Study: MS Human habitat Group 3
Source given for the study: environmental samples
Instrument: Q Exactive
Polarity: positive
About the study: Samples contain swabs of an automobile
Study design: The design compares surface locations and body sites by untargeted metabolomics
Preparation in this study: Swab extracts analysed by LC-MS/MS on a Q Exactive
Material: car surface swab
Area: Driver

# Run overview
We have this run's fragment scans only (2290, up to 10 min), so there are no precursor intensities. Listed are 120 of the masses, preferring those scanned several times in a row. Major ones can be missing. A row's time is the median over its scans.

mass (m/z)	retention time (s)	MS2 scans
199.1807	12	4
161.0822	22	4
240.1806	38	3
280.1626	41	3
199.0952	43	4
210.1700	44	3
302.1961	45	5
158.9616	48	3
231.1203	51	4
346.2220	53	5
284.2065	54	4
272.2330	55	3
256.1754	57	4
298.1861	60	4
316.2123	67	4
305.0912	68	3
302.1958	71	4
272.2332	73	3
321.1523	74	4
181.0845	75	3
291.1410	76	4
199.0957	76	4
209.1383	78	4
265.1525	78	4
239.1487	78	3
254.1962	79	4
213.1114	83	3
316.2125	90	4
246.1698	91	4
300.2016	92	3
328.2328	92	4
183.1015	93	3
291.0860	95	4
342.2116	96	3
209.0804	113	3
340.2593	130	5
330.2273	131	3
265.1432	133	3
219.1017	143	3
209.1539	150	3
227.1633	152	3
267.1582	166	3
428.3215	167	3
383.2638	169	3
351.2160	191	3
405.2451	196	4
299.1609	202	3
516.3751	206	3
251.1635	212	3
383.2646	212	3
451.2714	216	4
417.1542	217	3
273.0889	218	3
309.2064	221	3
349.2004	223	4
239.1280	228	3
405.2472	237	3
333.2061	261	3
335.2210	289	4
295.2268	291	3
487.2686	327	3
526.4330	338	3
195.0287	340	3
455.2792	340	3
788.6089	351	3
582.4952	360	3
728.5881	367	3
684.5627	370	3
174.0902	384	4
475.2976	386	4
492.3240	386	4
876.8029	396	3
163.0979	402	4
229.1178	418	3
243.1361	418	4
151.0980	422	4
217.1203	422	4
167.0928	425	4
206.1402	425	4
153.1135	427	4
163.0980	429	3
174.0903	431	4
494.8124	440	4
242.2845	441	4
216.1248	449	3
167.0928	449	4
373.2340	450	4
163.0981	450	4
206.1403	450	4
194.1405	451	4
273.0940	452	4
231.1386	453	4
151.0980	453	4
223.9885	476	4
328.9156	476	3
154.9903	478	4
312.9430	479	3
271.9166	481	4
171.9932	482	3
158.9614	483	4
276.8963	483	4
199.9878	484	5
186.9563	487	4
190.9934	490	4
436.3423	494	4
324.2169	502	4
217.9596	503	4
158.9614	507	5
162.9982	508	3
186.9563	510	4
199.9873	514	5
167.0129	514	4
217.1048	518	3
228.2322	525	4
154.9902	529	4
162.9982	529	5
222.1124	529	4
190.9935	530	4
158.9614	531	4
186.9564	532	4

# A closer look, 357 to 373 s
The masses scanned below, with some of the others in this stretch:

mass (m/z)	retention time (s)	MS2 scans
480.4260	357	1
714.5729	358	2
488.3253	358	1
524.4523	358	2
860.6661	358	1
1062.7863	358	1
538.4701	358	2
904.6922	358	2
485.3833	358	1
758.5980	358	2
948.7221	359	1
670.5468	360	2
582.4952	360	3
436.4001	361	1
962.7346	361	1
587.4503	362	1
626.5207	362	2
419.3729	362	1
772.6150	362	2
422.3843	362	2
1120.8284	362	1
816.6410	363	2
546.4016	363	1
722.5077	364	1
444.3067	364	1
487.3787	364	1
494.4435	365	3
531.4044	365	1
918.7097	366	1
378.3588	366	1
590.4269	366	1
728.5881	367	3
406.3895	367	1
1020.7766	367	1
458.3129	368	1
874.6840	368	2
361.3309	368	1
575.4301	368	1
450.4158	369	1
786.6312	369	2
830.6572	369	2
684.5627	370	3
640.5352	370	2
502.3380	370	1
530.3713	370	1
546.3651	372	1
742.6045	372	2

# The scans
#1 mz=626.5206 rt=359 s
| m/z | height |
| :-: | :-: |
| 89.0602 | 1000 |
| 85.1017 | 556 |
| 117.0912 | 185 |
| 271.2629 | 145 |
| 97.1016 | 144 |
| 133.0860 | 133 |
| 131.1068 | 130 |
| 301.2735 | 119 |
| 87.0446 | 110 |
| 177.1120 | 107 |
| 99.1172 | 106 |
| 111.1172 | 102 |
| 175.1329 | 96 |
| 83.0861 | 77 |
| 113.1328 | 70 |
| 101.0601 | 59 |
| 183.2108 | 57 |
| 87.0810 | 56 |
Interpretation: C33H72NO9+; most likely C33H68O9 as [M+NH4]+. No structure assigned. Class: Organooxygen compounds.
Possible structures for C33H68O9 [M+NH4]+ (probability):
- CCCCCCCCCCCCOCCOCCOCCOC(C)COC(C)COC(C)COC(C)COC(C)CO (in silico) (8%)
- CCCCCCCCCCCCOCCOCCOCCOCC(C)OCC(C)OCC(C)OCC(C)OCC(C)O (in silico) (3%)
- other (89%)
Peak assignments:
- 83.0861: C6H11+
- 85.1017: C6H13+
- 87.0446: C4H7O2+
- 87.0810: C5H11O+
- 97.1016: C7H13+
- 99.1172: C7H15+
- 101.0601: C5H9O2+
- 111.1172: C8H15+
- 113.1328: C8H17+
- 117.0912: C6H13O2+
- 131.1068: C7H15O2+
- 175.1329: C9H19O3+
- 183.2108: C13H27+
- 271.2629: C17H35O2+
- 301.2735: C18H37O3+

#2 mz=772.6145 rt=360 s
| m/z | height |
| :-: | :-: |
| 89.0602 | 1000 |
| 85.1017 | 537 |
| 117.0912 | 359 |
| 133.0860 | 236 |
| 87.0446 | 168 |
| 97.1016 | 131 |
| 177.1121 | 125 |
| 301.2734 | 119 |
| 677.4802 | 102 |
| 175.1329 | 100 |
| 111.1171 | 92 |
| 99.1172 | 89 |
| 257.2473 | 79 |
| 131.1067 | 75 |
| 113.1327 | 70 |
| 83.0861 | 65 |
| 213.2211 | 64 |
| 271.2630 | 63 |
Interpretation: Tentatively CCCCCCCCCCCCCCCCCCOCCOCCOCCOCCOCCOCCOCCOCCOCCOCCOCCO or a related isomer (C40H82O12, [M+NH4]+). Class: Organooxygen compounds.
Peak assignments:
- 83.0861: C6H11+
- 85.1017: C6H13+
- 87.0446: C4H7O2+
- 89.0602: C4H9O2+
- 97.1016: C7H13+
- 99.1172: C7H15+
- 111.1171: C8H15+
- 113.1327: C8H17+
- 117.0912: C6H13O2+
- 131.1067: C7H15O2+
- 175.1329: C9H19O3+
- 177.1121: C8H17O4+
- 213.2211: C14H29O+
- 257.2473: C16H33O2+
- 271.2630: C17H35O2+
- 301.2734: C18H37O3+

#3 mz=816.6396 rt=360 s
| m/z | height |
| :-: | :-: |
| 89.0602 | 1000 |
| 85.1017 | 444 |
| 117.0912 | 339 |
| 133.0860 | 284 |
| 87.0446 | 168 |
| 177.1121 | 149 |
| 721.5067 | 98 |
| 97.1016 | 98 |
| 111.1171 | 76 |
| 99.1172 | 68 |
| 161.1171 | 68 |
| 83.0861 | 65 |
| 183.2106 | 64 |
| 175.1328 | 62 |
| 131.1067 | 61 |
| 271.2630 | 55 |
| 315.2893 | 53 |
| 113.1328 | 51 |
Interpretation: Tentatively CCCCCCCCCCCCCOCCOCCOCCOCCOCCOCCOCCOCCOCCOCCOCCOCCOCCCCC or a related isomer (C42H86O13, [M+NH4]+). Class: Organooxygen compounds.
Peak assignments:
- 83.0861: C6H11+
- 85.1017: C6H13+
- 87.0446: C4H7O2+
- 89.0602: C4H9O2+
- 97.1016: C7H13+
- 99.1172: C7H15+
- 111.1171: C8H15+
- 113.1328: C8H17+
- 117.0912: C6H13O2+
- 131.1067: C7H15O2+
- 161.1171: C8H17O3+
- 175.1328: C9H19O3+
- 177.1121: C8H17O4+
- 183.2106: C13H27+
- 271.2630: C17H35O2+
- 315.2893: C19H39O3+

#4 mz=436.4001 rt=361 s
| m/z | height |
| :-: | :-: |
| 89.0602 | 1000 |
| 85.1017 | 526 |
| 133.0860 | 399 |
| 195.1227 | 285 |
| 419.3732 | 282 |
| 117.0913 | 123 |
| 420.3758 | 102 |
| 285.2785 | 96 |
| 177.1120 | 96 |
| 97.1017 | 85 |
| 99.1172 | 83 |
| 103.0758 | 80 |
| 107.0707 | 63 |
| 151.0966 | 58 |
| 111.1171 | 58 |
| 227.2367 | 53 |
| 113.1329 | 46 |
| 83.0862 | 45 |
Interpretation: Tentatively 2-[2-[2-(2-hexadecoxyethoxy)ethoxy]ethoxy]ethanol, CCCCCCCCCCCCCCCCOCCOCCOCCOCCO or a related isomer (C24H50O5, [M+NH4]+). Class: Organooxygen compounds.
Peak assignments:
- 83.0862: C6H11+
- 85.1017: C6H13+
- 97.1017: C7H13+
- 99.1172: C7H15+
- 103.0758: C5H11O2+
- 107.0707: C4H11O3+
- 111.1171: C8H15+
- 113.1329: C8H17+
- 117.0913: C6H13O2+
- 151.0966: C6H15O4+
- 195.1227: C8H19O5+
- 227.2367: C15H31O+
- 419.3732: C24H51O5+

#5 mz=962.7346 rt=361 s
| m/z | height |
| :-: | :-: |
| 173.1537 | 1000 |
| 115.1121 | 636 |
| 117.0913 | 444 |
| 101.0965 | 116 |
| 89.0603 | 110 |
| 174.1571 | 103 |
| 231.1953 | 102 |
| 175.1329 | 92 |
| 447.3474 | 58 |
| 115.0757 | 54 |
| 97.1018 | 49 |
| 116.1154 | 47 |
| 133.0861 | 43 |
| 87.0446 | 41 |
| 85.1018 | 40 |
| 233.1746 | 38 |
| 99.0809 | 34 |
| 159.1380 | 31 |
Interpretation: Best ion formula, uncertain: C49H104NO16+.
Possible structures for C49H100O16 [M+NH4]+ (probability):
- CCCCOCC(C)OCC(C)OCC(C)OCC(C)OCC(C)OCC(C)OCC(C)OCC(C)OCC(C)OCC(C)OCC(C)OCC(C)OCC(C)OCC(C)OCC(C)O (in silico) (13%)
- other (87%)
Peak assignments:
- 87.0446: C4H7O2+
- 89.0603: C4H9O2+
- 97.1018: C7H13+
- 101.0965: C6H13O+
- 115.0757: C6H11O2+
- 115.1121: C7H15O+
- 117.0913: C6H13O2+
- 173.1537: C10H21O2+
- 175.1329: C9H19O3+
- 231.1953: C13H27O3+
- 447.3474: C28H47O4+

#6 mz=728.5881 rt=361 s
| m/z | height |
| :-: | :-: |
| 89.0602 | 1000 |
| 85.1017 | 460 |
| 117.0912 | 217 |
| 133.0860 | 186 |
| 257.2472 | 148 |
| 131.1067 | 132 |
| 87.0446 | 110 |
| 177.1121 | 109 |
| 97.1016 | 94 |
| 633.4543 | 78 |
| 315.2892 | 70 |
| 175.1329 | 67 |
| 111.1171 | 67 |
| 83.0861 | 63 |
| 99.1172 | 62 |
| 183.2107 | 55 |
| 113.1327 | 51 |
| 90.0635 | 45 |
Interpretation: Tentatively CCCCCCCCCCCCOCC(C)OCC(C)OCC(C)OCC(C)OCC(C)OCC(C)OCCOCCOCCOCCO or a related isomer (C38H78O11, [M+NH4]+). Class: Organooxygen compounds.
Peak assignments:
- 83.0861: C6H11+
- 85.1017: C6H13+
- 87.0446: C4H7O2+
- 97.1016: C7H13+
- 99.1172: C7H15+
- 111.1171: C8H15+
- 113.1327: C8H17+
- 117.0912: C6H13O2+
- 131.1067: C7H15O2+
- 175.1329: C9H19O3+
- 183.2107: C13H27+
- 257.2472: C16H33O2+
- 315.2892: C19H39O3+

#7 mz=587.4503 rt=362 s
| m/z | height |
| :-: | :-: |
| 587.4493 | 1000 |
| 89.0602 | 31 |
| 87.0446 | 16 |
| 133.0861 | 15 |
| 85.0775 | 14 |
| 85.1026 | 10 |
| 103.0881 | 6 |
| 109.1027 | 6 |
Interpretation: Best ion formula, uncertain: C31H64NaO8+. Another ion of the same compound would help confirm this.
Peak assignments:
- 87.0446: C4H7O2+
- 587.4493: precursor

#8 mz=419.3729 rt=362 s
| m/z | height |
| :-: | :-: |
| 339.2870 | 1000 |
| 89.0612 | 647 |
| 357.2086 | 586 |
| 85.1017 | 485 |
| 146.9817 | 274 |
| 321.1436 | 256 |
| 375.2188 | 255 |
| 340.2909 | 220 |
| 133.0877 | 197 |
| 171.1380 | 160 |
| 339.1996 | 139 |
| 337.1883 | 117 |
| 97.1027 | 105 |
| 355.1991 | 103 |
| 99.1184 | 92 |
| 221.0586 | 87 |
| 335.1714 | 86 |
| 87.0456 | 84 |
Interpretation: Elutes with scan 4, and the two masses fit one molecule, C24H50O5, as [M+NH4]+ there and [M+H]+ here. The ion is then C24H51O5+.

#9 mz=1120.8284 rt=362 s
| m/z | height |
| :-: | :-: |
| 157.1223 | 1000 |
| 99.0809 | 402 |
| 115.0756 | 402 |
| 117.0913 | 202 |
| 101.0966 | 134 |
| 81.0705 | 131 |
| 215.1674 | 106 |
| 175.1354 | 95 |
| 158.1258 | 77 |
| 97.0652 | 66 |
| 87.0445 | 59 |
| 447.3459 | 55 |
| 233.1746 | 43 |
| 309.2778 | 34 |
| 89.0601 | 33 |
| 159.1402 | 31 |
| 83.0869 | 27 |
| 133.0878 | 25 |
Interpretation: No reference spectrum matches. No confident formula. Low-mass fragments fit 157.1223 C9H17O2+, 117.0913 C6H13O2+, 115.0756 C6H11O2+, 101.0966 C6H13O+, 99.0809 C6H11O+, 97.0652 C6H9O+, 87.0445 C4H7O2+, 81.0705 C6H9+.

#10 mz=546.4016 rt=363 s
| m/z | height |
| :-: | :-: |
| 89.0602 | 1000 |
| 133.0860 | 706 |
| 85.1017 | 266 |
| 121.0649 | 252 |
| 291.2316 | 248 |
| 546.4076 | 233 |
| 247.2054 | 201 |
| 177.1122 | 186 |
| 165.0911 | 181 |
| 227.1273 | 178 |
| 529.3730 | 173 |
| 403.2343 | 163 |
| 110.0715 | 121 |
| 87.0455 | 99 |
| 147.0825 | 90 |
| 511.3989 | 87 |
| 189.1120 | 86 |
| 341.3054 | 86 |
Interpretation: Ion formula C29H56NO8+; adduct and structure open. Class: Benzene and substituted derivatives.
Peak assignments:
- 85.1017: C6H13+
- 121.0649: C8H9O+
- 165.0911: C10H13O2+
- 189.1120: C9H17O4+
- 227.1273: C12H19O4+
- 247.2054: C17H27O+
- 291.2316: C19H31O2+
- 341.3054: C21H41O3+
- 403.2343: C20H35O8+
- 529.3730: C29H53O8+

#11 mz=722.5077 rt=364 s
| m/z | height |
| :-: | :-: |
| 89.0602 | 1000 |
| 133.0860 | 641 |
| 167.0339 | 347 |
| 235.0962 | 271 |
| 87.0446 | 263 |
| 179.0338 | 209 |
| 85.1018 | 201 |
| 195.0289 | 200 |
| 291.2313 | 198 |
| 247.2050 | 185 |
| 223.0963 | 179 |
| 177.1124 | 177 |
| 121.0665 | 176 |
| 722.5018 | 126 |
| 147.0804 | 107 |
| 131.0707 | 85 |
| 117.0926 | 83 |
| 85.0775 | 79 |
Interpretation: Tentatively CCCCCCCCCc1ccc(OCCOCCOCCOCCOCCOCCOCCOCCOCCOCCOCCO)cc1 or a related isomer (C37H68O12, [M+NH4]+). Class: Phenol ethers.
Possible structures for C37H68O12 [M+NH4]+ (probability):
- CCCCCCCCCc1ccc(OCCOCCOCCOCCOCCOCCOCCOCCOCCOCCOCCO)cc1 (34%)
- CCCCCCC(C)(C)c1ccc(OCCOCCOCCOCCOCCOCCOCCOCCOCCOCCOCCO)cc1 (9%)
- CCC(C)CCC(CC)c1ccc(OCCOCCOCCOCCOCCOCCOCCOCCOCCOCCOCCO)cc1 (4%)
- other (53%)
Peak assignments:
- 85.1018: C6H13+
- 87.0446: C4H7O2+
- 89.0602: C4H9O2+
- 131.0707: C6H11O3+
- 147.0804: C10H11O+
- 167.0339: C8H7O4+
- 177.1124: C8H17O4+
- 179.0338: C9H7O4+
- 195.0289: C9H7O5+
- 223.0963: C12H15O4+
- 235.0962: C13H15O4+
- 247.2050: C17H27O+
- 291.2313: C19H31O2+
- 722.5018: precursor

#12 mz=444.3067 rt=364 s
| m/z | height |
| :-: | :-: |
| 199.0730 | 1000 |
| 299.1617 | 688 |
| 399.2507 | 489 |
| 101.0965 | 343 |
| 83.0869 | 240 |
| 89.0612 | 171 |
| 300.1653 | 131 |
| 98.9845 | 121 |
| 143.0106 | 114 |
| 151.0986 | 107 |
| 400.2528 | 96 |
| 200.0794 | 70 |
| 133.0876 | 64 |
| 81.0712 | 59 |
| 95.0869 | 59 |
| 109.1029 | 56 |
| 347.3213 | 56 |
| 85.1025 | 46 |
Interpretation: C20H47NO7P+; most likely C20H43O7P as [M+NH4]+. No structure assigned.
Possible structures for C20H43O7P [M+NH4]+ (probability):
- CCCCCCOCCOP(=O)(OCCOCCCC)OCCOCCCC (in silico) (10%)
- other (90%)
Peak assignments:
- 98.9845: H4O4P+
- 101.0965: C6H13O+
- 143.0106: C2H8O5P+
- 151.0986: C9H13NO+•
- 199.0730: C6H16O5P+
- 299.1617: C12H28O6P+
- 399.2507: C18H40O7P+

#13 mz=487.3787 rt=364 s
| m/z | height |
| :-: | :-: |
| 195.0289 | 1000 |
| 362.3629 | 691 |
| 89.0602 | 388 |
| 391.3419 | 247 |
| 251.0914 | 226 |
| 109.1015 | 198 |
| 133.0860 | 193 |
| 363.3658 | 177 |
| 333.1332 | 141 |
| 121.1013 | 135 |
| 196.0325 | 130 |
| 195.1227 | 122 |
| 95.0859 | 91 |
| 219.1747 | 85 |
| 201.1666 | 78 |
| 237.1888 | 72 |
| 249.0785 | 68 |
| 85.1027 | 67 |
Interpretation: Best ion formula, uncertain: C31H51O4+. Much of the strong signal is not assigned to this ion.

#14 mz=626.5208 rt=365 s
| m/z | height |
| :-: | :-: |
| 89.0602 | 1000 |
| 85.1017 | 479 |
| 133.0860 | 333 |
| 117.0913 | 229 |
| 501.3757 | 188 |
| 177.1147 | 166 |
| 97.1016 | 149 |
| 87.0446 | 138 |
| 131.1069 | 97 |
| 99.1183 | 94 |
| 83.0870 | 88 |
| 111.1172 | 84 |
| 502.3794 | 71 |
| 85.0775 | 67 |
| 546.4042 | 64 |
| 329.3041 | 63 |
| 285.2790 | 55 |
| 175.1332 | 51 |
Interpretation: C33H72NO9+; most likely C33H68O9 as [M+NH4]+. No structure assigned. Class: Organooxygen compounds. A better scan would help confirm this.
Peak assignments:
- 85.1017: C6H13+
- 87.0446: C4H7O2+
- 97.1016: C7H13+
- 111.1172: C8H15+
- 117.0913: C6H13O2+
- 131.1069: C7H15O2+
- 175.1332: C9H19O3+
- 285.2790: C18H37O2+
- 329.3041: C20H41O3+

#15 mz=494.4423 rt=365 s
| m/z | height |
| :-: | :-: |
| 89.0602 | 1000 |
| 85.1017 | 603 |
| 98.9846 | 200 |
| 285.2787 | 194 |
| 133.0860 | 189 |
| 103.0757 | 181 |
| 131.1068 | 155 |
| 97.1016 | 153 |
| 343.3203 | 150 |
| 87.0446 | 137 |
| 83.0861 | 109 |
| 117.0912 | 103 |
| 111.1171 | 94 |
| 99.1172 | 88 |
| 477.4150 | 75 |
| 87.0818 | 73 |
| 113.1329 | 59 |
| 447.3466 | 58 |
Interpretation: Tentatively CCCCCCCCCCCCCCOCC(C)OCC(C)OCC(C)OCCOCCO or a related isomer (C27H56O6, [M+NH4]+).
Possible structures for C27H56O6 [M+NH4]+ (probability):
- CCCCCCCCCCCCCCOCC(C)OCC(C)OCC(C)OCCOCCO (25%)
- CCCCCCCCCCCCCCOCCOCCOCC(C)OCCOCCOCC (in silico) (4%)
- other (71%)
Peak assignments:
- 83.0861: C6H11+
- 85.1017: C6H13+
- 87.0446: C4H7O2+
- 97.1016: C7H13+
- 99.1172: C7H15+
- 103.0757: C5H11O2+
- 111.1171: C8H15+
- 113.1329: C8H17+
- 117.0912: C6H13O2+
- 131.1068: C7H15O2+
- 477.4150: C27H57O6+

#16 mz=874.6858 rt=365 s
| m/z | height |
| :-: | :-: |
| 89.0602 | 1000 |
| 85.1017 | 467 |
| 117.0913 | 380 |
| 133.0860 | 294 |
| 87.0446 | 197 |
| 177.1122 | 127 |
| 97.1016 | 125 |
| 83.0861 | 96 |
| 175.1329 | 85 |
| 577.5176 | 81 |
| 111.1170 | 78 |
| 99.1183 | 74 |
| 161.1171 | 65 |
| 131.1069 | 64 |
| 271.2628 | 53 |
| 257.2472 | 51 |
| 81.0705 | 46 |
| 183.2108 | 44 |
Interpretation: C45H96NO14+; most likely C45H92O14 as [M+NH4]+. No structure assigned.
Peak assignments:
- 81.0705: C6H9+
- 83.0861: C6H11+
- 85.1017: C6H13+
- 87.0446: C4H7O2+
- 89.0602: C4H9O2+
- 97.1016: C7H13+
- 111.1170: C8H15+
- 117.0913: C6H13O2+
- 131.1069: C7H15O2+
- 161.1171: C8H17O3+
- 175.1329: C9H19O3+
- 177.1122: C8H17O4+
- 183.2108: C13H27+
- 257.2472: C16H33O2+
- 271.2628: C17H35O2+

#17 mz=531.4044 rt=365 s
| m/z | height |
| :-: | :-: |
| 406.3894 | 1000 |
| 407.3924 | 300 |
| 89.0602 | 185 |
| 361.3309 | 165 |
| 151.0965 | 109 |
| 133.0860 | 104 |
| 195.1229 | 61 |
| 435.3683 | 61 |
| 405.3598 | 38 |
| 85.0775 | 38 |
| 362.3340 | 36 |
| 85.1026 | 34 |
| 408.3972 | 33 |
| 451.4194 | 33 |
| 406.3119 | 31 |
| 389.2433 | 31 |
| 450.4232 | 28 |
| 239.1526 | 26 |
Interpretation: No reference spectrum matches. No confident formula. Low-mass fragments fit 89.0602 C4H9O2+.

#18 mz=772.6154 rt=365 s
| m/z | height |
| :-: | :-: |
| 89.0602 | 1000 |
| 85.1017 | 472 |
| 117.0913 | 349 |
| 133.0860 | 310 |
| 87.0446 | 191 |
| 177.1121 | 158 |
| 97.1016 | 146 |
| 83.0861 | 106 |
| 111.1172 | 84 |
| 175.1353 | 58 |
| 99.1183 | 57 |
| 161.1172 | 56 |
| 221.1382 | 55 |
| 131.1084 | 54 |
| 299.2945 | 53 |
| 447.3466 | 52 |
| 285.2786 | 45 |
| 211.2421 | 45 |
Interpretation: Tentatively CCCCCCCCCCCCCCCCCCOCCOCCOCCOCCOCCOCCOCCOCCOCCOCCOCCO or a related isomer (C40H82O12, [M+NH4]+). Class: Organooxygen compounds.
Peak assignments:
- 83.0861: C6H11+
- 85.1017: C6H13+
- 87.0446: C4H7O2+
- 89.0602: C4H9O2+
- 97.1016: C7H13+
- 111.1172: C8H15+
- 117.0913: C6H13O2+
- 161.1172: C8H17O3+
- 177.1121: C8H17O4+
- 211.2421: C15H31+
- 221.1382: C10H21O5+
- 285.2786: C18H37O2+
- 299.2945: C19H39O2+

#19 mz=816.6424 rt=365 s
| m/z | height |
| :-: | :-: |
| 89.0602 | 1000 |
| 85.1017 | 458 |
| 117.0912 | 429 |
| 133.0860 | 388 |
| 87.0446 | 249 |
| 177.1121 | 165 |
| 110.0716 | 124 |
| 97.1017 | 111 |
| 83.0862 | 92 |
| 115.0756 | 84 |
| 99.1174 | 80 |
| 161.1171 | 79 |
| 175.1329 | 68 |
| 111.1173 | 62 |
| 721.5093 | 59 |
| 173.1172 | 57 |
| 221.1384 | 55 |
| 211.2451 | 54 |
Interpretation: Tentatively CCCCCCCCCCCCCOCCOCCOCCOCCOCCOCCOCCOCCOCCOCCOCCOCCOCCCCC or a related isomer (C42H86O13, [M+NH4]+). Class: Organooxygen compounds.
Peak assignments:
- 83.0862: C6H11+
- 85.1017: C6H13+
- 87.0446: C4H7O2+
- 89.0602: C4H9O2+
- 97.1017: C7H13+
- 99.1174: C7H15+
- 111.1173: C8H15+
- 115.0756: C6H11O2+
- 117.0912: C6H13O2+
- 161.1171: C8H17O3+
- 173.1172: C9H17O3+
- 175.1329: C9H19O3+
- 177.1121: C8H17O4+
- 221.1384: C10H21O5+

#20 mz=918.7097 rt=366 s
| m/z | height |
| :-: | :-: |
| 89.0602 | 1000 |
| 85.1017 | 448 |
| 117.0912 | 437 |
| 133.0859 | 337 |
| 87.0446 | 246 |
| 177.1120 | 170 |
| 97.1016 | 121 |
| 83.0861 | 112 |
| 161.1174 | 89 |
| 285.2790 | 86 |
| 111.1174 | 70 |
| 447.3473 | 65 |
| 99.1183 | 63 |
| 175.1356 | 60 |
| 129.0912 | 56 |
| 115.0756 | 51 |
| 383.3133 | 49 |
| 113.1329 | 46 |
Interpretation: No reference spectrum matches. No confident formula. Low-mass fragments fit 161.1174 C8H17O3+, 129.0912 C7H13O2+, 117.0912 C6H13O2+, 115.0756 C6H11O2+, 111.1174 C8H15+, 97.1016 C7H13+, 89.0602 C4H9O2+, 87.0446 C4H7O2+, 85.1017 C6H13+, 83.0861 C6H11+.

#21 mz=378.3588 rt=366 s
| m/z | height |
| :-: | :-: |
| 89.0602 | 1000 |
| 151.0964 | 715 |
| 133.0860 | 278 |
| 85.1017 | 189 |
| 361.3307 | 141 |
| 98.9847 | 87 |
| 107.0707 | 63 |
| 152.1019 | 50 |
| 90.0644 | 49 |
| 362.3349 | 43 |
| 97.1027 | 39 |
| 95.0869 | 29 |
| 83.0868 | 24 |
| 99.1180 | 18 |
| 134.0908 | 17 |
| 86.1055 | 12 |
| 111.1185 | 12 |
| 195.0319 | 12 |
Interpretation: Tentatively 2-[2-(2-pentadecoxyethoxy)ethoxy]ethanol, CCCCCCCCCCCCCCCOCCOCCOCCO or a related isomer (C21H44O4, [M+NH4]+). Class: Organooxygen compounds.
Peak assignments:
- 85.1017: C6H13+
- 107.0707: C4H11O3+
- 151.0964: C6H15O4+
- 361.3307: C21H45O4+

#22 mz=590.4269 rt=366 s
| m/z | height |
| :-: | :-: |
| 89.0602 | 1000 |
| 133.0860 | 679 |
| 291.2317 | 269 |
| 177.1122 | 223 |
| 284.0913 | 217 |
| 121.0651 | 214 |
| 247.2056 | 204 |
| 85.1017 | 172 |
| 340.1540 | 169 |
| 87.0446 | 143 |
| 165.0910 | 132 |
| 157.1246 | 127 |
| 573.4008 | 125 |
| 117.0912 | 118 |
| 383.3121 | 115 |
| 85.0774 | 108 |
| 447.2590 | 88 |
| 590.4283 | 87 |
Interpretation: Tentatively CCCCCCCCCc1ccc(OCCOCCOCCOCCOCCOCCOCCOCCO)cc1 or a related isomer (C31H56O9, [M+NH4]+).
Possible structures for C31H56O9 [M+NH4]+ (probability):
- CCCCCCCCCc1ccc(OCCOCCOCCOCCOCCOCCOCCOCCO)cc1 (17%)
- CCCCCCCCCc1ccccc1OCCOCCOCCOCCOCCOCCOCCOCCO (7%)
- CCCCCCC(C)(C)c1ccc(OCCOCCOCCOCCOCCOCCOCCOCCO)cc1 (4%)
- other (72%)
Peak assignments:
- 85.1017: C6H13+
- 87.0446: C4H7O2+
- 117.0912: C6H13O2+
- 121.0651: C8H9O+
- 165.0910: C10H13O2+
- 247.2056: C17H27O+
- 291.2317: C19H31O2+
- 447.2590: C22H39O9+
- 573.4008: C31H57O9+
- 590.4283: precursor

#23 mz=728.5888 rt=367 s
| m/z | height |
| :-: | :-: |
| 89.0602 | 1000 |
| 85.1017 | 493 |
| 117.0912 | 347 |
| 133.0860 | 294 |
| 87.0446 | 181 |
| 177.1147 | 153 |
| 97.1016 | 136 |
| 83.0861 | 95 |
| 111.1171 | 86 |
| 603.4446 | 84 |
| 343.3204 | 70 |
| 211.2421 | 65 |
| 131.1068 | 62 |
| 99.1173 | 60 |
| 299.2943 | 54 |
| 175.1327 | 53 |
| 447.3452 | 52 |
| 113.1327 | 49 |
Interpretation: Tentatively CCCCCCCCCCCCCCCCCCOCCOCCOCCOCCOCCOCCOCCOCCOCCOCCO or a related isomer (C38H78O11, [M+NH4]+). Class: Organooxygen compounds.
Peak assignments:
- 83.0861: C6H11+
- 85.1017: C6H13+
- 87.0446: C4H7O2+
- 97.1016: C7H13+
- 99.1173: C7H15+
- 111.1171: C8H15+
- 113.1327: C8H17+
- 117.0912: C6H13O2+
- 131.1068: C7H15O2+
- 175.1327: C9H19O3+
- 211.2421: C15H31+
- 299.2943: C19H39O2+
- 343.3204: C21H43O3+

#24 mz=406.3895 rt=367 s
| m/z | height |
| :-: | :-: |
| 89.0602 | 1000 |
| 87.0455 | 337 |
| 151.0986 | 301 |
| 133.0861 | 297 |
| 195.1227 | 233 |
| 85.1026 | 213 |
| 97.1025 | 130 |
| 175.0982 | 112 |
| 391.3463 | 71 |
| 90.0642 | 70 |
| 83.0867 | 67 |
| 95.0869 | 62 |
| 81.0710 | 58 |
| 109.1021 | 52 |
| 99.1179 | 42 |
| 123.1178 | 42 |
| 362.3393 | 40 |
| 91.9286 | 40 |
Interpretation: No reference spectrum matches. No confident formula. Low-mass fragments fit 89.0602 C4H9O2+.

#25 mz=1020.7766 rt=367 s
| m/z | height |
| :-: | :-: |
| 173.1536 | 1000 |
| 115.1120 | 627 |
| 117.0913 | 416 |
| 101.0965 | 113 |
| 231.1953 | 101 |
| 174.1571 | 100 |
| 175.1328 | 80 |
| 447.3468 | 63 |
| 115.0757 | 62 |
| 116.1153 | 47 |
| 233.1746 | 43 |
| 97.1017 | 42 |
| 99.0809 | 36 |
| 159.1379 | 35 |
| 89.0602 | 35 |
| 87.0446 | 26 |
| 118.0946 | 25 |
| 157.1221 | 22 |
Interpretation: Best ion formula, uncertain: C52H110NO17+.
Possible structures for C52H106O17 [M+NH4]+ (probability):
- CCCCOCC(C)OCC(C)OCC(C)OCC(C)OCC(C)OCC(C)OCC(C)OCC(C)OCC(C)OCC(C)OCC(C)OCC(C)OCC(C)OCC(C)OCC(C)OCC(C)O (48%)
- other (52%)
Peak assignments:
- 97.1017: C7H13+
- 101.0965: C6H13O+
- 115.0757: C6H11O2+
- 115.1120: C7H15O+
- 117.0913: C6H13O2+
- 173.1536: C10H21O2+
- 175.1328: C9H19O3+
- 231.1953: C13H27O3+
- 233.1746: C12H25O4+
- 447.3468: C28H47O4+

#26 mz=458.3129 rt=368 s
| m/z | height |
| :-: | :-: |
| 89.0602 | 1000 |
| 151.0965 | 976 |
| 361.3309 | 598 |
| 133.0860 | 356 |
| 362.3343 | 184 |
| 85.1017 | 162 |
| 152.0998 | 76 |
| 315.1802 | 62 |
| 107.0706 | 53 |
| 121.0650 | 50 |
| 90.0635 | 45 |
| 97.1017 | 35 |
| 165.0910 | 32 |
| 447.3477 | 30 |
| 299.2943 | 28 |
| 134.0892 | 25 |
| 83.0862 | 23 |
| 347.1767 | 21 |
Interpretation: [M+NH4]+ of C21H44O7S; probably 2-[2-(2-pentadecoxyethoxy)ethoxy]ethyl hydrogen sulfate, CCCCCCCCCCCCCCCOCCOCCOCCOS(=O)(=O)O or a near isomer. Class: Organic sulfuric acids and derivatives.
Peak assignments:
- 85.1017: C6H13+
- 89.0602: C4H9O2+
- 107.0706: C4H11O3+
- 121.0650: C8H9O+
- 151.0965: C6H15O4+
- 361.3309: C21H45O4+

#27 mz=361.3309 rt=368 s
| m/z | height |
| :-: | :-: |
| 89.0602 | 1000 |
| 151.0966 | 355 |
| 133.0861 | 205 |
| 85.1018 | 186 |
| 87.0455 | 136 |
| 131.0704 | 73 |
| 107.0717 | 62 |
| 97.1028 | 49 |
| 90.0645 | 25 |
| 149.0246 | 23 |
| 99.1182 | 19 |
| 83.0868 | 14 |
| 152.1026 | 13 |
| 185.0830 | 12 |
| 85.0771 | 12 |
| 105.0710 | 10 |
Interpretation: Appears at about the same time as scan 21, and the two masses fit one molecule, C21H44O4, as [M+NH4]+ there and [M+H]+ here. Tentatively 2-[2-(2-pentadecoxyethoxy)ethoxy]ethanol, CCCCCCCCCCCCCCCOCCOCCOCCO or a related isomer (C21H44O4, [M+H]+). Class: Organooxygen compounds.
Peak assignments:
- 85.1018: C6H13+
- 131.0704: C6H11O3+
- 151.0966: C6H15O4+

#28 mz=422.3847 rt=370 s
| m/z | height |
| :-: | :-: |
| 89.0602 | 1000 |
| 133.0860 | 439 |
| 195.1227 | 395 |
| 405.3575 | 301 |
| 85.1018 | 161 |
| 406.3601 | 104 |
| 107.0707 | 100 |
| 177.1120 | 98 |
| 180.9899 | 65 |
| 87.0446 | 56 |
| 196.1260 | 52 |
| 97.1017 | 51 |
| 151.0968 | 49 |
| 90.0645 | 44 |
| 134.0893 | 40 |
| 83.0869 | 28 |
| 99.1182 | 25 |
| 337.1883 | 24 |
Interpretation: Tentatively 2-[2-[2-(2-pentadecoxyethoxy)ethoxy]ethoxy]ethanol, CCCCCCCCCCCCCCCOCCOCCOCCOCCO or a related isomer (C23H48O5, [M+NH4]+). Class: Organooxygen compounds.
Peak assignments:
- 85.1018: C6H13+
- 87.0446: C4H7O2+
- 97.1017: C7H13+
- 107.0707: C4H11O3+
- 151.0968: C6H15O4+
- 195.1227: C8H19O5+
- 405.3575: C23H49O5+

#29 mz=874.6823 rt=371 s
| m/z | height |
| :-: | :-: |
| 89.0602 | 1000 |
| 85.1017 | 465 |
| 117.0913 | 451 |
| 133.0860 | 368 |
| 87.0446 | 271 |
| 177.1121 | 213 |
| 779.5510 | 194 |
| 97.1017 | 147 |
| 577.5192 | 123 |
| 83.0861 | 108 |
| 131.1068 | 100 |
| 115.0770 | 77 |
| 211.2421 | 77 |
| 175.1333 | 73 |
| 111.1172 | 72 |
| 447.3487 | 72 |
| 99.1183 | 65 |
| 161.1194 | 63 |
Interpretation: Best ion formula, uncertain: C45H96NO14+.
Peak assignments:
- 83.0861: C6H11+
- 85.1017: C6H13+
- 87.0446: C4H7O2+
- 89.0602: C4H9O2+
- 97.1017: C7H13+
- 111.1172: C8H15+
- 117.0913: C6H13O2+
- 131.1068: C7H15O2+
- 175.1333: C9H19O3+
- 177.1121: C8H17O4+
- 211.2421: C15H31+
- 447.3487: C28H47O4+

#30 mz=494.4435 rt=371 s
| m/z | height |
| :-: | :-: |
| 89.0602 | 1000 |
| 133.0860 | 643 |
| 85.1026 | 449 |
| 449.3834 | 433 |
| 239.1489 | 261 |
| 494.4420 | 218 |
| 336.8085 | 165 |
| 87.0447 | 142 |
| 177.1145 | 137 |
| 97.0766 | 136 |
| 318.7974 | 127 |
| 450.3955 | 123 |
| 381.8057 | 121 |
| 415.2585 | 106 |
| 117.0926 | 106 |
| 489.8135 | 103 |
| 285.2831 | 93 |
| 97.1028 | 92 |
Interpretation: C27H60NO6+; most likely C27H56O6 as [M+NH4]+. No structure assigned. A better scan would help confirm this.
Possible structures for C27H56O6 [M+NH4]+ (probability):
- CCCCCCCCCCCCCCOCC(C)OCC(C)OCC(C)OCCOCCO (18%)
- CCCCCCCCCCCCCCOCCOCCOCC(C)OCCOCCOCC (in silico) (3%)
- other (79%)
Peak assignments:
- 87.0447: C4H7O2+
- 239.1489: C10H23O6+
- 449.3834: C25H53O6+
- 494.4420: precursor

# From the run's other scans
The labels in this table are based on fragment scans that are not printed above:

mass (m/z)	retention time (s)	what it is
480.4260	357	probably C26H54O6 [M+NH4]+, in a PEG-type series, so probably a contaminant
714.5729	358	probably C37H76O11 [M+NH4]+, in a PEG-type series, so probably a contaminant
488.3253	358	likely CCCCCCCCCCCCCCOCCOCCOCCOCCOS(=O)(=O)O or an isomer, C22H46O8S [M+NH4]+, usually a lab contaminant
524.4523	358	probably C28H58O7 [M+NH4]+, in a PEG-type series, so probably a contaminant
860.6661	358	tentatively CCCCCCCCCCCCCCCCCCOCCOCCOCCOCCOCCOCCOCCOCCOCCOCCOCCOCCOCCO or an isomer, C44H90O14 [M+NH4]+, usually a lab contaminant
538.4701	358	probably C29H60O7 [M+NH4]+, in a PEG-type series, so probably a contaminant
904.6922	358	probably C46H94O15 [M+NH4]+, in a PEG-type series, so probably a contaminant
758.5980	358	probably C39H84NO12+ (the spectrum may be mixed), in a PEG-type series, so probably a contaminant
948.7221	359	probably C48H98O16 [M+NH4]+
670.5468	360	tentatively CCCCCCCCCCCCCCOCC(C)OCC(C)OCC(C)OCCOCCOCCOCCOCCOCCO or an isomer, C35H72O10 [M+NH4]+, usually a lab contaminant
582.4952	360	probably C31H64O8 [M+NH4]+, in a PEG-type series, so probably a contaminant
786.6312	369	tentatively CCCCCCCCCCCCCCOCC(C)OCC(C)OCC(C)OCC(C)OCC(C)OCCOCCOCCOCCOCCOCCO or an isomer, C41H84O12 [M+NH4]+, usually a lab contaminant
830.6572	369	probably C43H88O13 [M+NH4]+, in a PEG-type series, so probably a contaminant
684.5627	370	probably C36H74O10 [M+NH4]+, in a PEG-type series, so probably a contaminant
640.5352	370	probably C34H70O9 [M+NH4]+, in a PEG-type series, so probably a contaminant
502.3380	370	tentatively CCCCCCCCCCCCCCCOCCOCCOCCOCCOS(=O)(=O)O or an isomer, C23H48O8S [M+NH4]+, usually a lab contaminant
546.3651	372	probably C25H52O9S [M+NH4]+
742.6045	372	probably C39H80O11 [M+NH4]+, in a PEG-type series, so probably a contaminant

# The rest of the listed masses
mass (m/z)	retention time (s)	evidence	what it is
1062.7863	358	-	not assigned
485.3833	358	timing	probably [M+Na]+ of the molecule that gives 480.4260 (C26H54O6), in a PEG-type series, so probably a contaminant
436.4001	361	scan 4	tentatively 2-[2-[2-(2-hexadecoxyethoxy)ethoxy]ethoxy]ethanol or an isomer, C24H50O5 [M+NH4]+, usually a lab contaminant
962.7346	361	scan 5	tentatively C49H104NO16+, in a PEG-type series, so probably a contaminant
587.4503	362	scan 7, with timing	probably [M+Na]+ of the molecule that gives 582.4952 (C31H64O8), in a PEG-type series, so probably a contaminant
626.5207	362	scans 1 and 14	probably C33H68O9 [M+NH4]+, in a PEG-type series, so probably a contaminant
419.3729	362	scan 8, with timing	probably [M+H]+ of the molecule that gives 436.4001 (C24H50O5), usually a lab contaminant
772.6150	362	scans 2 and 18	tentatively CCCCCCCCCCCCCCCCCCOCCOCCOCCOCCOCCOCCOCCOCCOCCOCCOCCO or an isomer, C40H82O12 [M+NH4]+, usually a lab contaminant
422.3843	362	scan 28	tentatively 2-[2-[2-(2-pentadecoxyethoxy)ethoxy]ethoxy]ethanol or an isomer, C23H48O5 [M+NH4]+, usually a lab contaminant
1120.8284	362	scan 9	not assigned
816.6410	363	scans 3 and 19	tentatively CCCCCCCCCCCCCOCCOCCOCCOCCOCCOCCOCCOCCOCCOCCOCCOCCOCCCCC or an isomer, C42H86O13 [M+NH4]+, usually a lab contaminant
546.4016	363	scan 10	C29H56NO8+
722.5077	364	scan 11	tentatively CCCCCCCCCc1ccc(OCCOCCOCCOCCOCCOCCOCCOCCOCCOCCOCCO)cc1 or an isomer, C37H68O12 [M+NH4]+, usually a lab contaminant
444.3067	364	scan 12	probably C20H43O7P [M+NH4]+
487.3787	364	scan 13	tentatively C31H51O4+ (the spectrum may be mixed)
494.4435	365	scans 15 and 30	tentatively CCCCCCCCCCCCCCOCC(C)OCC(C)OCC(C)OCCOCCO or an isomer, C27H56O6 [M+NH4]+, usually a lab contaminant
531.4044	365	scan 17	not assigned
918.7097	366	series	probably an ethoxylated polymer, in a series 44.026 Da apart in neutral mass
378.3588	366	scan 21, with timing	probably [M+NH4]+ of the molecule that gives 361.3309 (tentatively 2-[2-(2-pentadecoxyethoxy)ethoxy]ethanol or an isomer), usually a lab contaminant
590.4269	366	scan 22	tentatively CCCCCCCCCc1ccc(OCCOCCOCCOCCOCCOCCOCCOCCO)cc1 or an isomer, C31H56O9 [M+NH4]+, usually a lab contaminant
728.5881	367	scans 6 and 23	tentatively CCCCCCCCCCCCOCC(C)OCC(C)OCC(C)OCC(C)OCC(C)OCC(C)OCCOCCOCCOCCO or an isomer, C38H78O11 [M+NH4]+, usually a lab contaminant
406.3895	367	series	probably an ethoxylated polymer, in a series 44.026 Da apart in neutral mass
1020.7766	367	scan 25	tentatively C52H110NO17+
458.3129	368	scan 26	likely 2-[2-(2-pentadecoxyethoxy)ethoxy]ethyl hydrogen sulfate or an isomer, C21H44O7S [M+NH4]+, usually a lab contaminant
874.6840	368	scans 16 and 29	probably C45H92O14 [M+NH4]+, in a PEG-type series, so probably a contaminant
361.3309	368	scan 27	tentatively 2-[2-(2-pentadecoxyethoxy)ethoxy]ethanol or an isomer, C21H44O4 [M+H]+, usually a lab contaminant
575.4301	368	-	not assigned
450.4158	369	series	probably an ethoxylated polymer, in a series 44.026 Da apart in neutral mass
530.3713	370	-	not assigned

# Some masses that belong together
- At 357 s, 2 masses probably come from one molecule, C26H54O6, in a PEG-type series, so probably a contaminant: 480.4260 [M+NH4]+ and 485.3833 [M+Na]+.
- At 360 s, 2 masses probably come from one molecule, C31H64O8, in a PEG-type series, so probably a contaminant: 582.4952 [M+NH4]+ and 587.4503 [M+Na]+.
- At 361 s, 2 masses probably come from one molecule, tentatively 2-[2-[2-(2-hexadecoxyethoxy)ethoxy]ethoxy]ethanol or an isomer (C24H50O5), usually a lab contaminant: 436.4001 [M+NH4]+ and 419.3729 [M+H]+.
- At 368 s, 2 masses probably come from one molecule, tentatively 2-[2-(2-pentadecoxyethoxy)ethoxy]ethanol or an isomer (C21H44O4), usually a lab contaminant: 361.3309 [M+H]+ and 378.3588 [M+NH4]+.